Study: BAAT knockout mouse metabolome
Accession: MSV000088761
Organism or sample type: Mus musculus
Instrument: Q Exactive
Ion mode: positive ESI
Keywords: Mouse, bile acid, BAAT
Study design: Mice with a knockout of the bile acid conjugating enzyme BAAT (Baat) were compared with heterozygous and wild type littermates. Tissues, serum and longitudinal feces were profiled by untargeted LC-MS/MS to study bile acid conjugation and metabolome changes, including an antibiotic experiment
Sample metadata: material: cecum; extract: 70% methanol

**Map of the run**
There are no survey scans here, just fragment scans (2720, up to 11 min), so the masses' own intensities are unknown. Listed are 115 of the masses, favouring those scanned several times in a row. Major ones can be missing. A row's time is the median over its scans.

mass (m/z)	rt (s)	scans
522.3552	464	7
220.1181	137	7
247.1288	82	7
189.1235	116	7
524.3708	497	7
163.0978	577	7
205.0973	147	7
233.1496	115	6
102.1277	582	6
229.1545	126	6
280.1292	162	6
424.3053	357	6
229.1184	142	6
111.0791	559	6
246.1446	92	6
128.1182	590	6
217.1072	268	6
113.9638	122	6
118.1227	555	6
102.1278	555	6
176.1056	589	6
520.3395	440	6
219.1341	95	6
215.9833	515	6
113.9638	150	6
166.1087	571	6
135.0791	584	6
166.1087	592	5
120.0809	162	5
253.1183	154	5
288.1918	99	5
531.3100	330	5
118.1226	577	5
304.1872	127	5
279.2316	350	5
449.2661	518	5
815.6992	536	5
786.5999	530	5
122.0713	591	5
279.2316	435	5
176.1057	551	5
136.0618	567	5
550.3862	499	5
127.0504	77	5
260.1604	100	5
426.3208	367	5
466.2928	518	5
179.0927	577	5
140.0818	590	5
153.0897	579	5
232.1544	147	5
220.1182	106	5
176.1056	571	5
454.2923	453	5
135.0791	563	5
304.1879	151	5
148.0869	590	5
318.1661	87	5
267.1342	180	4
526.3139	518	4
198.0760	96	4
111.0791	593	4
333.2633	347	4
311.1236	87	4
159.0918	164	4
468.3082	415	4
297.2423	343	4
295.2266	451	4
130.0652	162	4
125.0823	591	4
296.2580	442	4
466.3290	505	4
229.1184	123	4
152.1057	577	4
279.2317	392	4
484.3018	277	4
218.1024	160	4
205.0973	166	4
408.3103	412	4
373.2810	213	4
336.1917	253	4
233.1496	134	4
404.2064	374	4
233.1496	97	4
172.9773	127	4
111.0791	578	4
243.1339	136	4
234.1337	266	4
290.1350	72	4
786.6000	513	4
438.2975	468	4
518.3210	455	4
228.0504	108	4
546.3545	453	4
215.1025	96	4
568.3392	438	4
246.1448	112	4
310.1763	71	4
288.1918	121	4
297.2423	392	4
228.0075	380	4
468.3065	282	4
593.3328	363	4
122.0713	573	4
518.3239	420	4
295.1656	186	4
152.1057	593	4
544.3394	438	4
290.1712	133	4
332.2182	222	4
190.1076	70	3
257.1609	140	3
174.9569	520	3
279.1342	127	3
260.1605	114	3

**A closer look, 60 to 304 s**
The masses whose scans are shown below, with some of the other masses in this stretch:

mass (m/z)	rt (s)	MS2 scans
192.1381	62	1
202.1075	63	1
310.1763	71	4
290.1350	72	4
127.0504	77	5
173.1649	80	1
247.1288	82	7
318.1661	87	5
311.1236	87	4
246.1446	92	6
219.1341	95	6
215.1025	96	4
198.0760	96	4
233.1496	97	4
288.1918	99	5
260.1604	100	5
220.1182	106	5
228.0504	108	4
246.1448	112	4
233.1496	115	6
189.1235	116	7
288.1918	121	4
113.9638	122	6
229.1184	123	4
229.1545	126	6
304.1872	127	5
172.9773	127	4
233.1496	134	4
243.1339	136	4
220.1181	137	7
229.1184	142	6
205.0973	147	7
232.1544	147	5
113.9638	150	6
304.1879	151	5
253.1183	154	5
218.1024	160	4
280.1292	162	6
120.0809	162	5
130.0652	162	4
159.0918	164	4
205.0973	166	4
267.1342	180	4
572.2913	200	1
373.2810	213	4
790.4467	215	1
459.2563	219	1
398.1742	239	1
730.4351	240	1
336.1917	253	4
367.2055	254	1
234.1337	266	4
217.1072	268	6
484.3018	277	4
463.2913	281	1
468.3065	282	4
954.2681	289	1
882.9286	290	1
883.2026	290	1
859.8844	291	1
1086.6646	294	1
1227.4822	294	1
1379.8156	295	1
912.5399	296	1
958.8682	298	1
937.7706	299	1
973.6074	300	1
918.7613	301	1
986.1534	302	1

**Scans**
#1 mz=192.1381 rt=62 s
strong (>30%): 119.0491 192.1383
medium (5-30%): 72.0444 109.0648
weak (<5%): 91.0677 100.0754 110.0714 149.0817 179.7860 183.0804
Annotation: Ion formula C12H18NO+; adduct and structure open. Estimated probability 1.00.
Peak assignments: 192.1383 = C12H18NO+ precursor; 119.0491 = C8H7O+ (loss of C4H11N); 109.0648 = C7H9O+ (loss of C5H9N); 72.0444 = C3H6NO+

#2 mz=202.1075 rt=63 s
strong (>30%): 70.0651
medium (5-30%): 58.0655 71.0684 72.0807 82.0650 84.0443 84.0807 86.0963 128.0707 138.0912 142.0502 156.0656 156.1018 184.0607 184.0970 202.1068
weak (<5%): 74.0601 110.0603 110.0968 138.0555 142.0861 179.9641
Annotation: Ion formula C9H16NO4+; adduct and structure open. Estimated probability 1.00.
Peak assignments: 202.1068 = C9H16NO4+ precursor; 184.0970 = C9H14NO3+ (loss of H2O); 156.1018 = C8H14NO2+ (loss of CH2O2); 156.0656 = C7H10NO3+ (loss of C2H6O); 142.0502 = C6H8NO3+ (loss of C3H8O); 138.0912 = C8H12NO+ (loss of CH2O2 + H2O); 128.0707 = C6H10NO2+ (loss of C3H6O2); 86.0963 = C5H12N+; 84.0807 = C5H10N+; 84.0443 = C4H6NO+; 82.0650 = C5H8N+; 72.0807 = C4H10N+; 70.0651 = C4H8N+; 58.0655 = C3H8N+

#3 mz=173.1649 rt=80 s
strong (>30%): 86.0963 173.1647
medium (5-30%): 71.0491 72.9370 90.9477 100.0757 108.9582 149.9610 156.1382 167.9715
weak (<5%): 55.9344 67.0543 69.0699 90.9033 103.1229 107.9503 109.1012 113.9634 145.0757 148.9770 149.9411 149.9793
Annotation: Ion C9H21N2O+, likely [M+H]+ of C9H20N2O; structure open. Estimated probability 0.92. Likely class: Carboximidic acids and derivatives. This scan alone may not settle the call.
Peak assignments: 173.1647 = C9H21N2O+ precursor; 156.1382 = C9H18NO+ (loss of NH3); 103.1229 = C5H15N2+ (loss of C4H6O); 100.0757 = C5H10NO+ (loss of C4H11N); 86.0963 = C5H12N+ (loss of C4H9NO); 71.0491 = C4H7O+; 69.0699 = C5H9+; 67.0543 = C5H7+

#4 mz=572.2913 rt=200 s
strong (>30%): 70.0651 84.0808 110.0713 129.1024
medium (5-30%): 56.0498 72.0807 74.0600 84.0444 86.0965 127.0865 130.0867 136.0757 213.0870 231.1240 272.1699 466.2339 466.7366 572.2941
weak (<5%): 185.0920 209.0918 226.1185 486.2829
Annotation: By mass alone: 136.0757 C8H10NO+, 130.0867 C6H12NO2+, 129.1024 C6H13N2O+, 127.0865 C6H11N2O+, 110.0713 C5H8N3+, 86.0965 C5H12N+, 84.0808 C5H10N+, 84.0444 C4H6NO+, 74.0600 C3H8NO+, 72.0807 C4H10N+, 70.0651 C4H8N+, 56.0498 C3H6N+. Often a marker: 110.0713 (histidine immonium), 86.0965 (leucine or isoleucine immonium), 84.0808 (lysine or pipecolate immonium); isomers are possible.

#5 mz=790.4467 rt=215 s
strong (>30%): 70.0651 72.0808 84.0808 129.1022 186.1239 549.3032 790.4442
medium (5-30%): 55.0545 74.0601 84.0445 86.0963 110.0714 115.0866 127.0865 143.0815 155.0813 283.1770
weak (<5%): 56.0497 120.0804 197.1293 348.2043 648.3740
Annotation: By mass alone: 155.0813 C7H11N2O2+, 143.0815 C6H11N2O2+, 129.1022 C6H13N2O+, 127.0865 C6H11N2O+, 115.0866 C5H11N2O+, 110.0714 C5H8N3+, 86.0963 C5H12N+, 84.0808 C5H10N+, 84.0445 C4H6NO+, 74.0601 C3H8NO+, 72.0808 C4H10N+, 70.0651 C4H8N+, 55.0545 C4H7+. Often a marker: 86.0963 (leucine or isoleucine immonium), 84.0808 (lysine or pipecolate immonium), 70.0651 (proline immonium); isomers are possible.

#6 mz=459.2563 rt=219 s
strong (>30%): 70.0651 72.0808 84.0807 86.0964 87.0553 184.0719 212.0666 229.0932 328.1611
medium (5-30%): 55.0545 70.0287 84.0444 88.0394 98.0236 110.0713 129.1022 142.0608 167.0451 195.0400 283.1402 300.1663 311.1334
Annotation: Ranked ion formulas (unconfirmed): C19H35N6O7+, score 0.44. By mass alone: 142.0608 C5H8N3O2+, 129.1022 C6H13N2O+, 110.0713 C5H8N3+, 98.0236 C4H4NO2+, 88.0394 C3H6NO2+, 87.0553 C3H7N2O+, 86.0964 C5H12N+, 84.0807 C5H10N+, 84.0444 C4H6NO+, 72.0808 C4H10N+, 70.0651 C4H8N+, 70.0287 C3H4NO+, 55.0545 C4H7+. Often a marker: 84.0807 (lysine or pipecolate immonium), 84.0444 (glutamate or glutamine fragment), 70.0651 (proline immonium); isomers are possible.

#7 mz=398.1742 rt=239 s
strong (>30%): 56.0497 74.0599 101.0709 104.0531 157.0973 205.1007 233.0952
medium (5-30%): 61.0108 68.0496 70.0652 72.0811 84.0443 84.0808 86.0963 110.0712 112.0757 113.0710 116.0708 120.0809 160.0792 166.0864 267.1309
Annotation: [M+H]+ of C18H27N3O5S; probably Thr-Met-Phe, CSCCC(NC(=O)C(N)C(C)O)C(=O)NC(Cc1ccccc1)C(=O)O or a near isomer. Estimated probability 0.76. Likely class: Polypeptides.
Peak assignments: 166.0864 = C9H12NO2+; 160.0792 = C7H14NOS+; 157.0973 = C7H13N2O2+; 120.0809 = C8H10N+; 116.0708 = C5H10NO2+; 113.0710 = C5H9N2O+; 112.0757 = C6H10NO+; 110.0712 = C5H8N3+; 104.0531 = C4H10NS+; 101.0709 = C4H9N2O+; 86.0963 = C5H12N+; 84.0808 = C5H10N+; 84.0443 = C4H6NO+; 74.0599 = C3H8NO+; 72.0811 = C4H10N+; 70.0652 = C4H8N+; 68.0496 = C4H6N+; 61.0108 = C2H5S+; 56.0497 = C3H6N+

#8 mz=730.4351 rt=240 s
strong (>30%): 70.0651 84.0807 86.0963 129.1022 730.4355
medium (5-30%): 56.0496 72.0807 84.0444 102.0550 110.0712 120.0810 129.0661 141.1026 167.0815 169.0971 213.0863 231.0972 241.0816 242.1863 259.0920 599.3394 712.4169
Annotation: By mass alone: 169.0971 C8H13N2O2+, 167.0815 C8H11N2O2+, 141.1026 C7H13N2O+, 129.1022 C6H13N2O+, 129.0661 C5H9N2O2+, 120.0810 C8H10N+, 110.0712 C5H8N3+, 102.0550 C4H8NO2+, 86.0963 C5H12N+, 84.0807 C5H10N+, 84.0444 C4H6NO+, 72.0807 C4H10N+, 70.0651 C4H8N+, 56.0496 C3H6N+. Often a marker: 86.0963 (leucine or isoleucine immonium), 84.0807 (lysine or pipecolate immonium), 84.0444 (glutamate or glutamine fragment); isomers are possible.

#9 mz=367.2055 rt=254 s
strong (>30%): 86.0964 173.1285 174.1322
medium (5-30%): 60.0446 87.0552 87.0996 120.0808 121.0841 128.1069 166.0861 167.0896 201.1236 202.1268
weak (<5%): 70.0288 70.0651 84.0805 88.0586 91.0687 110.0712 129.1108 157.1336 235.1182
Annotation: Tentative composition C18H28N3O5+. What was isolated is the M+1 isotope of that ion. Estimated probability 0.59.

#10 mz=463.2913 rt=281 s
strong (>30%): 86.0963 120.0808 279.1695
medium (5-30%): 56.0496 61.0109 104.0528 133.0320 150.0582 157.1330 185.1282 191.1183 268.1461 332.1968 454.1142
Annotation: Ion C24H39N4O5+, likely [M+H]+ of C24H38N4O5; structure open. Estimated probability 0.83. Likely class: Polypeptides.
Peak assignments: 332.1968 = C18H26N3O3+; 279.1695 = C15H23N2O3+; 191.1183 = C11H15N2O+; 185.1282 = C9H17N2O2+; 157.1330 = C8H17N2O+; 120.0808 = C8H10N+; 86.0963 = C5H12N+; 56.0496 = C3H6N+

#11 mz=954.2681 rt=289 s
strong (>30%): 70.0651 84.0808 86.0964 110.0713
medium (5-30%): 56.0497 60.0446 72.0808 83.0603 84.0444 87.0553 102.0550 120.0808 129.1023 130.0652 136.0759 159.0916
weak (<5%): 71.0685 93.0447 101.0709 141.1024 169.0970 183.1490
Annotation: By mass alone: 159.0916 C10H11N2+, 136.0759 C8H10NO+, 130.0652 C9H8N+, 129.1023 C6H13N2O+, 120.0808 C8H10N+, 110.0713 C5H8N3+, 102.0550 C4H8NO2+, 87.0553 C3H7N2O+, 86.0964 C5H12N+, 84.0808 C5H10N+, 84.0444 C4H6NO+, 83.0603 C4H7N2+, 72.0808 C4H10N+, 70.0651 C4H8N+, 60.0446 C2H6NO+, 56.0497 C3H6N+. Often a marker: 136.0759 (tyrosine immonium), 110.0713 (histidine immonium), 86.0964 (leucine or isoleucine immonium); isomers are possible.

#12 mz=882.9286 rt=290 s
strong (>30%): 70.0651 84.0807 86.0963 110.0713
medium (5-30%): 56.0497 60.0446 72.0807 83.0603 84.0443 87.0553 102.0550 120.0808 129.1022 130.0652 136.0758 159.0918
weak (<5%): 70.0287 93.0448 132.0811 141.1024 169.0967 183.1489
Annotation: By mass alone: 159.0918 C10H11N2+, 136.0758 C8H10NO+, 130.0652 C9H8N+, 129.1022 C6H13N2O+, 120.0808 C8H10N+, 110.0713 C5H8N3+, 102.0550 C4H8NO2+, 87.0553 C3H7N2O+, 86.0963 C5H12N+, 84.0807 C5H10N+, 84.0443 C4H6NO+, 83.0603 C4H7N2+, 72.0807 C4H10N+, 70.0651 C4H8N+, 60.0446 C2H6NO+, 56.0497 C3H6N+. Often a marker: 110.0713 (histidine immonium), 86.0963 (leucine or isoleucine immonium), 84.0807 (lysine or pipecolate immonium); isomers are possible.

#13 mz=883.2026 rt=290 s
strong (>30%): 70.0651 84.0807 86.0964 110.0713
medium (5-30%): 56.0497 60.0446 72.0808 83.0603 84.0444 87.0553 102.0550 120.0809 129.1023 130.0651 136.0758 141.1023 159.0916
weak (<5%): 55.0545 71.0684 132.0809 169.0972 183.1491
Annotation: By mass alone: 159.0916 C10H11N2+, 141.1023 C7H13N2O+, 136.0758 C8H10NO+, 130.0651 C9H8N+, 129.1023 C6H13N2O+, 120.0809 C8H10N+, 110.0713 C5H8N3+, 102.0550 C4H8NO2+, 87.0553 C3H7N2O+, 86.0964 C5H12N+, 84.0807 C5H10N+, 84.0444 C4H6NO+, 83.0603 C4H7N2+, 72.0808 C4H10N+, 70.0651 C4H8N+, 60.0446 C2H6NO+, 56.0497 C3H6N+. Often a marker: 110.0713 (histidine immonium), 86.0964 (leucine or isoleucine immonium), 84.0807 (lysine or pipecolate immonium); isomers are possible.

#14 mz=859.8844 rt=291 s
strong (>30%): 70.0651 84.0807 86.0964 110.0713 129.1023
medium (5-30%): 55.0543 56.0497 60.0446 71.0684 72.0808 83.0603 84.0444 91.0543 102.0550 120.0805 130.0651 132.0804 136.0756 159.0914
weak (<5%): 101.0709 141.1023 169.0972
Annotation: By mass alone: 159.0914 C10H11N2+, 136.0756 C8H10NO+, 132.0804 C9H10N+, 130.0651 C9H8N+, 129.1023 C6H13N2O+, 120.0805 C8H10N+, 110.0713 C5H8N3+, 102.0550 C4H8NO2+, 91.0543 C7H7+, 86.0964 C5H12N+, 84.0807 C5H10N+, 84.0444 C4H6NO+, 83.0603 C4H7N2+, 72.0808 C4H10N+, 70.0651 C4H8N+, 60.0446 C2H6NO+, 56.0497 C3H6N+, 55.0543 C4H7+. Often a marker: 136.0756 (tyrosine immonium), 120.0805 (phenylalanine immonium), 110.0713 (histidine immonium); isomers are possible.

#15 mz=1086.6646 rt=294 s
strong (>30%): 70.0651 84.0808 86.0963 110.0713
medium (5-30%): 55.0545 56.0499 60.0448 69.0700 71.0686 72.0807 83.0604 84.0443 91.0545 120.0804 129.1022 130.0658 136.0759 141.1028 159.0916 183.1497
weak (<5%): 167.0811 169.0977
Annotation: By mass alone: 159.0916 C10H11N2+, 141.1028 C7H13N2O+, 136.0759 C8H10NO+, 130.0658 C9H8N+, 129.1022 C6H13N2O+, 120.0804 C8H10N+, 110.0713 C5H8N3+, 91.0545 C7H7+, 86.0963 C5H12N+, 84.0808 C5H10N+, 84.0443 C4H6NO+, 83.0604 C4H7N2+, 72.0807 C4H10N+, 70.0651 C4H8N+, 69.0700 C5H9+, 60.0448 C2H6NO+, 56.0499 C3H6N+, 55.0545 C4H7+. Often a marker: 136.0759 (tyrosine immonium), 120.0804 (phenylalanine immonium), 110.0713 (histidine immonium); isomers are possible.

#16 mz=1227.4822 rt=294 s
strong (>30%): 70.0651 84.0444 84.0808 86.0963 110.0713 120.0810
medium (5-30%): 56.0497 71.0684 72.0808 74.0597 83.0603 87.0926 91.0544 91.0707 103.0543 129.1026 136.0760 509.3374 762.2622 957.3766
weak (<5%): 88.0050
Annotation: By mass alone: 136.0760 C8H10NO+, 129.1026 C6H13N2O+, 120.0810 C8H10N+, 110.0713 C5H8N3+, 103.0543 C8H7+, 91.0544 C7H7+, 86.0963 C5H12N+, 84.0808 C5H10N+, 84.0444 C4H6NO+, 83.0603 C4H7N2+, 74.0597 C3H8NO+, 72.0808 C4H10N+, 70.0651 C4H8N+, 56.0497 C3H6N+. Often a marker: 120.0810 (phenylalanine immonium), 110.0713 (histidine immonium), 86.0963 (leucine or isoleucine immonium); isomers are possible.

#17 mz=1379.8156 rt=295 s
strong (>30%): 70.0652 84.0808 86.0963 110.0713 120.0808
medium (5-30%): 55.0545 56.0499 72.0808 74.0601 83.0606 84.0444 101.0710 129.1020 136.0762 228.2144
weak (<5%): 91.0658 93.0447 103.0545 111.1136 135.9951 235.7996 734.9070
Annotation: By mass alone: 136.0762 C8H10NO+, 129.1020 C6H13N2O+, 120.0808 C8H10N+, 110.0713 C5H8N3+, 101.0710 C4H9N2O+, 86.0963 C5H12N+, 84.0808 C5H10N+, 84.0444 C4H6NO+, 83.0606 C4H7N2+, 74.0601 C3H8NO+, 72.0808 C4H10N+, 70.0652 C4H8N+, 56.0499 C3H6N+, 55.0545 C4H7+. Often a marker: 120.0808 (phenylalanine immonium), 110.0713 (histidine immonium), 86.0963 (leucine or isoleucine immonium); isomers are possible.

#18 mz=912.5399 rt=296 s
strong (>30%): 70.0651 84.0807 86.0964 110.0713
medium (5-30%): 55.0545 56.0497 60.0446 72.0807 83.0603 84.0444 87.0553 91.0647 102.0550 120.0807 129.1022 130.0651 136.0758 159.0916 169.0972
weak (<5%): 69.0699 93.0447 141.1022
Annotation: By mass alone: 169.0972 C8H13N2O2+, 159.0916 C10H11N2+, 136.0758 C8H10NO+, 130.0651 C9H8N+, 129.1022 C6H13N2O+, 120.0807 C8H10N+, 110.0713 C5H8N3+, 102.0550 C4H8NO2+, 87.0553 C3H7N2O+, 86.0964 C5H12N+, 84.0807 C5H10N+, 84.0444 C4H6NO+, 83.0603 C4H7N2+, 72.0807 C4H10N+, 70.0651 C4H8N+, 60.0446 C2H6NO+, 56.0497 C3H6N+, 55.0545 C4H7+. Often a marker: 136.0758 (tyrosine immonium), 110.0713 (histidine immonium), 86.0964 (leucine or isoleucine immonium); isomers are possible.

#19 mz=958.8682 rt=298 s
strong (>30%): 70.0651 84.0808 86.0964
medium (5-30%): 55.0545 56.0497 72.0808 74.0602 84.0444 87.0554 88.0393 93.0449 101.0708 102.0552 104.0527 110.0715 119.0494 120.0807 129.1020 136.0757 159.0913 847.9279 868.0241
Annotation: By mass alone: 159.0913 C10H11N2+, 136.0757 C8H10NO+, 129.1020 C6H13N2O+, 120.0807 C8H10N+, 110.0715 C5H8N3+, 102.0552 C4H8NO2+, 101.0708 C4H9N2O+, 93.0449 C5H5N2+, 88.0393 C3H6NO2+, 87.0554 C3H7N2O+, 86.0964 C5H12N+, 84.0808 C5H10N+, 84.0444 C4H6NO+, 74.0602 C3H8NO+, 72.0808 C4H10N+, 70.0651 C4H8N+, 56.0497 C3H6N+, 55.0545 C4H7+. Often a marker: 136.0757 (tyrosine immonium), 120.0807 (phenylalanine immonium), 110.0715 (histidine immonium); isomers are possible.

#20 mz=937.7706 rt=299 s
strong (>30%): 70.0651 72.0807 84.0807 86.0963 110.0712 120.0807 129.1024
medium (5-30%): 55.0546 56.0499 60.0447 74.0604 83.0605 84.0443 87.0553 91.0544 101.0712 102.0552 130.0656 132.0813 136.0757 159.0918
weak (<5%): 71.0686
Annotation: By mass alone: 159.0918 C10H11N2+, 136.0757 C8H10NO+, 132.0813 C9H10N+, 130.0656 C9H8N+, 129.1024 C6H13N2O+, 120.0807 C8H10N+, 110.0712 C5H8N3+, 102.0552 C4H8NO2+, 101.0712 C4H9N2O+, 91.0544 C7H7+, 87.0553 C3H7N2O+, 86.0963 C5H12N+, 84.0807 C5H10N+, 84.0443 C4H6NO+, 83.0605 C4H7N2+, 74.0604 C3H8NO+, 72.0807 C4H10N+, 70.0651 C4H8N+, 60.0447 C2H6NO+, 56.0499 C3H6N+, 55.0546 C4H7+. Often a marker: 136.0757 (tyrosine immonium), 120.0807 (phenylalanine immonium), 110.0712 (histidine immonium); isomers are possible.

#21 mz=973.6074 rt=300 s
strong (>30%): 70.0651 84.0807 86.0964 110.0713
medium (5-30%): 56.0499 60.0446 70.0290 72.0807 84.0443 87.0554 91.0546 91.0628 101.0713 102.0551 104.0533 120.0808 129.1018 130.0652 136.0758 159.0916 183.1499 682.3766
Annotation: By mass alone: 159.0916 C10H11N2+, 136.0758 C8H10NO+, 130.0652 C9H8N+, 120.0808 C8H10N+, 110.0713 C5H8N3+, 102.0551 C4H8NO2+, 101.0713 C4H9N2O+, 91.0546 C7H7+, 87.0554 C3H7N2O+, 86.0964 C5H12N+, 84.0807 C5H10N+, 84.0443 C4H6NO+, 72.0807 C4H10N+, 70.0651 C4H8N+, 70.0290 C3H4NO+, 60.0446 C2H6NO+, 56.0499 C3H6N+. Often a marker: 136.0758 (tyrosine immonium), 120.0808 (phenylalanine immonium), 110.0713 (histidine immonium); isomers are possible.

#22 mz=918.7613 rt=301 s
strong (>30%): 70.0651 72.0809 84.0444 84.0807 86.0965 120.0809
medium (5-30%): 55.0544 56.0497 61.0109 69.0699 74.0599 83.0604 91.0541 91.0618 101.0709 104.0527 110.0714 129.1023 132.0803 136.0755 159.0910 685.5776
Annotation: By mass alone: 136.0755 C8H10NO+, 132.0803 C9H10N+, 129.1023 C6H13N2O+, 120.0809 C8H10N+, 110.0714 C5H8N3+, 101.0709 C4H9N2O+, 91.0541 C7H7+, 86.0965 C5H12N+, 84.0807 C5H10N+, 84.0444 C4H6NO+, 83.0604 C4H7N2+, 74.0599 C3H8NO+, 72.0809 C4H10N+, 70.0651 C4H8N+, 69.0699 C5H9+, 56.0497 C3H6N+, 55.0544 C4H7+. Often a marker: 136.0755 (tyrosine immonium), 120.0809 (phenylalanine immonium), 110.0714 (histidine immonium); isomers are possible.

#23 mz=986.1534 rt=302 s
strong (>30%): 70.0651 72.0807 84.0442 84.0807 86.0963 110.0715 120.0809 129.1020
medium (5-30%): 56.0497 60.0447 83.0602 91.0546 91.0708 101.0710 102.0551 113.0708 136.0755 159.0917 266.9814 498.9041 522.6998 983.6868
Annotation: By mass alone: 159.0917 C10H11N2+, 136.0755 C8H10NO+, 129.1020 C6H13N2O+, 120.0809 C8H10N+, 113.0708 C5H9N2O+, 110.0715 C5H8N3+, 102.0551 C4H8NO2+, 101.0710 C4H9N2O+, 91.0546 C7H7+, 86.0963 C5H12N+, 84.0807 C5H10N+, 84.0442 C4H6NO+, 83.0602 C4H7N2+, 72.0807 C4H10N+, 70.0651 C4H8N+, 60.0447 C2H6NO+, 56.0497 C3H6N+. Often a marker: 136.0755 (tyrosine immonium), 120.0809 (phenylalanine immonium), 110.0715 (histidine immonium); isomers are possible.

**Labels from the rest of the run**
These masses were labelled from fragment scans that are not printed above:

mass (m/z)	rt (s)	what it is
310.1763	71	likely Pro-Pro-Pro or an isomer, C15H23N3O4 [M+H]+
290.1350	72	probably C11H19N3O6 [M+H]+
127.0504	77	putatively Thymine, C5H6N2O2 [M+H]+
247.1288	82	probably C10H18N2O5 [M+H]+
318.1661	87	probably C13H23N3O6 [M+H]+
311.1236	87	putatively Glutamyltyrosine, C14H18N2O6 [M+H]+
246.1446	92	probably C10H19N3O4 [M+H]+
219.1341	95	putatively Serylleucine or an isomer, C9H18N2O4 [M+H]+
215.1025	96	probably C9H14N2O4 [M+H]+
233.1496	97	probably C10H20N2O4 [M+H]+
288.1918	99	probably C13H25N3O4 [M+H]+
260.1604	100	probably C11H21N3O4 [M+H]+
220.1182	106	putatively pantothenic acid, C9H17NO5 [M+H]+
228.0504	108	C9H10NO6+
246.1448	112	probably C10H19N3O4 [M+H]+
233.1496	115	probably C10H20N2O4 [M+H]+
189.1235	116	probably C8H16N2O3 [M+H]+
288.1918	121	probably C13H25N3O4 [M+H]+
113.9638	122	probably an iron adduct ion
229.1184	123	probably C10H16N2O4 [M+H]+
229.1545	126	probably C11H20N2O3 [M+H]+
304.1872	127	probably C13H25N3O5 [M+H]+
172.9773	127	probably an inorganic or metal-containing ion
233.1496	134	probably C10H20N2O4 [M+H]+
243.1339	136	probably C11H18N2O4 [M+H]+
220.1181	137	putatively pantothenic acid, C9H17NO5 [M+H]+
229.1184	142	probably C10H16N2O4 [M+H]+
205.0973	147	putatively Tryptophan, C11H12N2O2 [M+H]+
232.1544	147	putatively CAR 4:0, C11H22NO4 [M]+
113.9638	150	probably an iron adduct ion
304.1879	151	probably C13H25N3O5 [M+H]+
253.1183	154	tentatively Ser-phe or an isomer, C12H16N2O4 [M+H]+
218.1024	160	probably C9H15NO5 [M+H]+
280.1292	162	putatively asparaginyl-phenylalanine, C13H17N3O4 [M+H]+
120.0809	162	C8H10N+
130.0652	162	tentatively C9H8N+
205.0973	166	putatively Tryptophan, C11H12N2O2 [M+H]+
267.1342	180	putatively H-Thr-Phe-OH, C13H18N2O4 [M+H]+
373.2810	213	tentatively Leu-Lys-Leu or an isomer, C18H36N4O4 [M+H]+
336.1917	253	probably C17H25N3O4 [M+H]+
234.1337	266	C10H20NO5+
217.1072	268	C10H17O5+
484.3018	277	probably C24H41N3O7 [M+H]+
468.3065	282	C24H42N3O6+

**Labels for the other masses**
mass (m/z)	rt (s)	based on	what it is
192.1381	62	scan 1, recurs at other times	C12H18NO+ (perhaps background, or a peak's tail)
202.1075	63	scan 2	C9H16NO4+
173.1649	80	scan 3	probably C9H20N2O [M+H]+
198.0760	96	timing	probably [M+H-NH3]+ of the molecule that gives 215.1025 (C9H14N2O4)
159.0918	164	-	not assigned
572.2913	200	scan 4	not assigned
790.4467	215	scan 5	not assigned
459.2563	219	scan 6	not assigned
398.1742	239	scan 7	likely Thr-Met-Phe or an isomer, C18H27N3O5S [M+H]+
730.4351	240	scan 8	not assigned
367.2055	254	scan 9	perhaps an isotope peak of C18H28N3O5+
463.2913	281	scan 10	probably C24H38N4O5 [M+H]+
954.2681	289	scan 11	not assigned
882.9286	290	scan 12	not assigned
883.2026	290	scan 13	not assigned
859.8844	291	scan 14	not assigned
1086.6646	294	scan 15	not assigned
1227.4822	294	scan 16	not assigned
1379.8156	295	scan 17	not assigned
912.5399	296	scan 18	not assigned
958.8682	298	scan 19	not assigned
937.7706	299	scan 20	not assigned
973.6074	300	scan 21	not assigned
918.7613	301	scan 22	not assigned
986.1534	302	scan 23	not assigned

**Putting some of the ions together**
- At 96 s, 2 masses probably come from one molecule, C9H14N2O4: 215.1025 [M+H]+ and 198.0760 [M+H-NH3]+.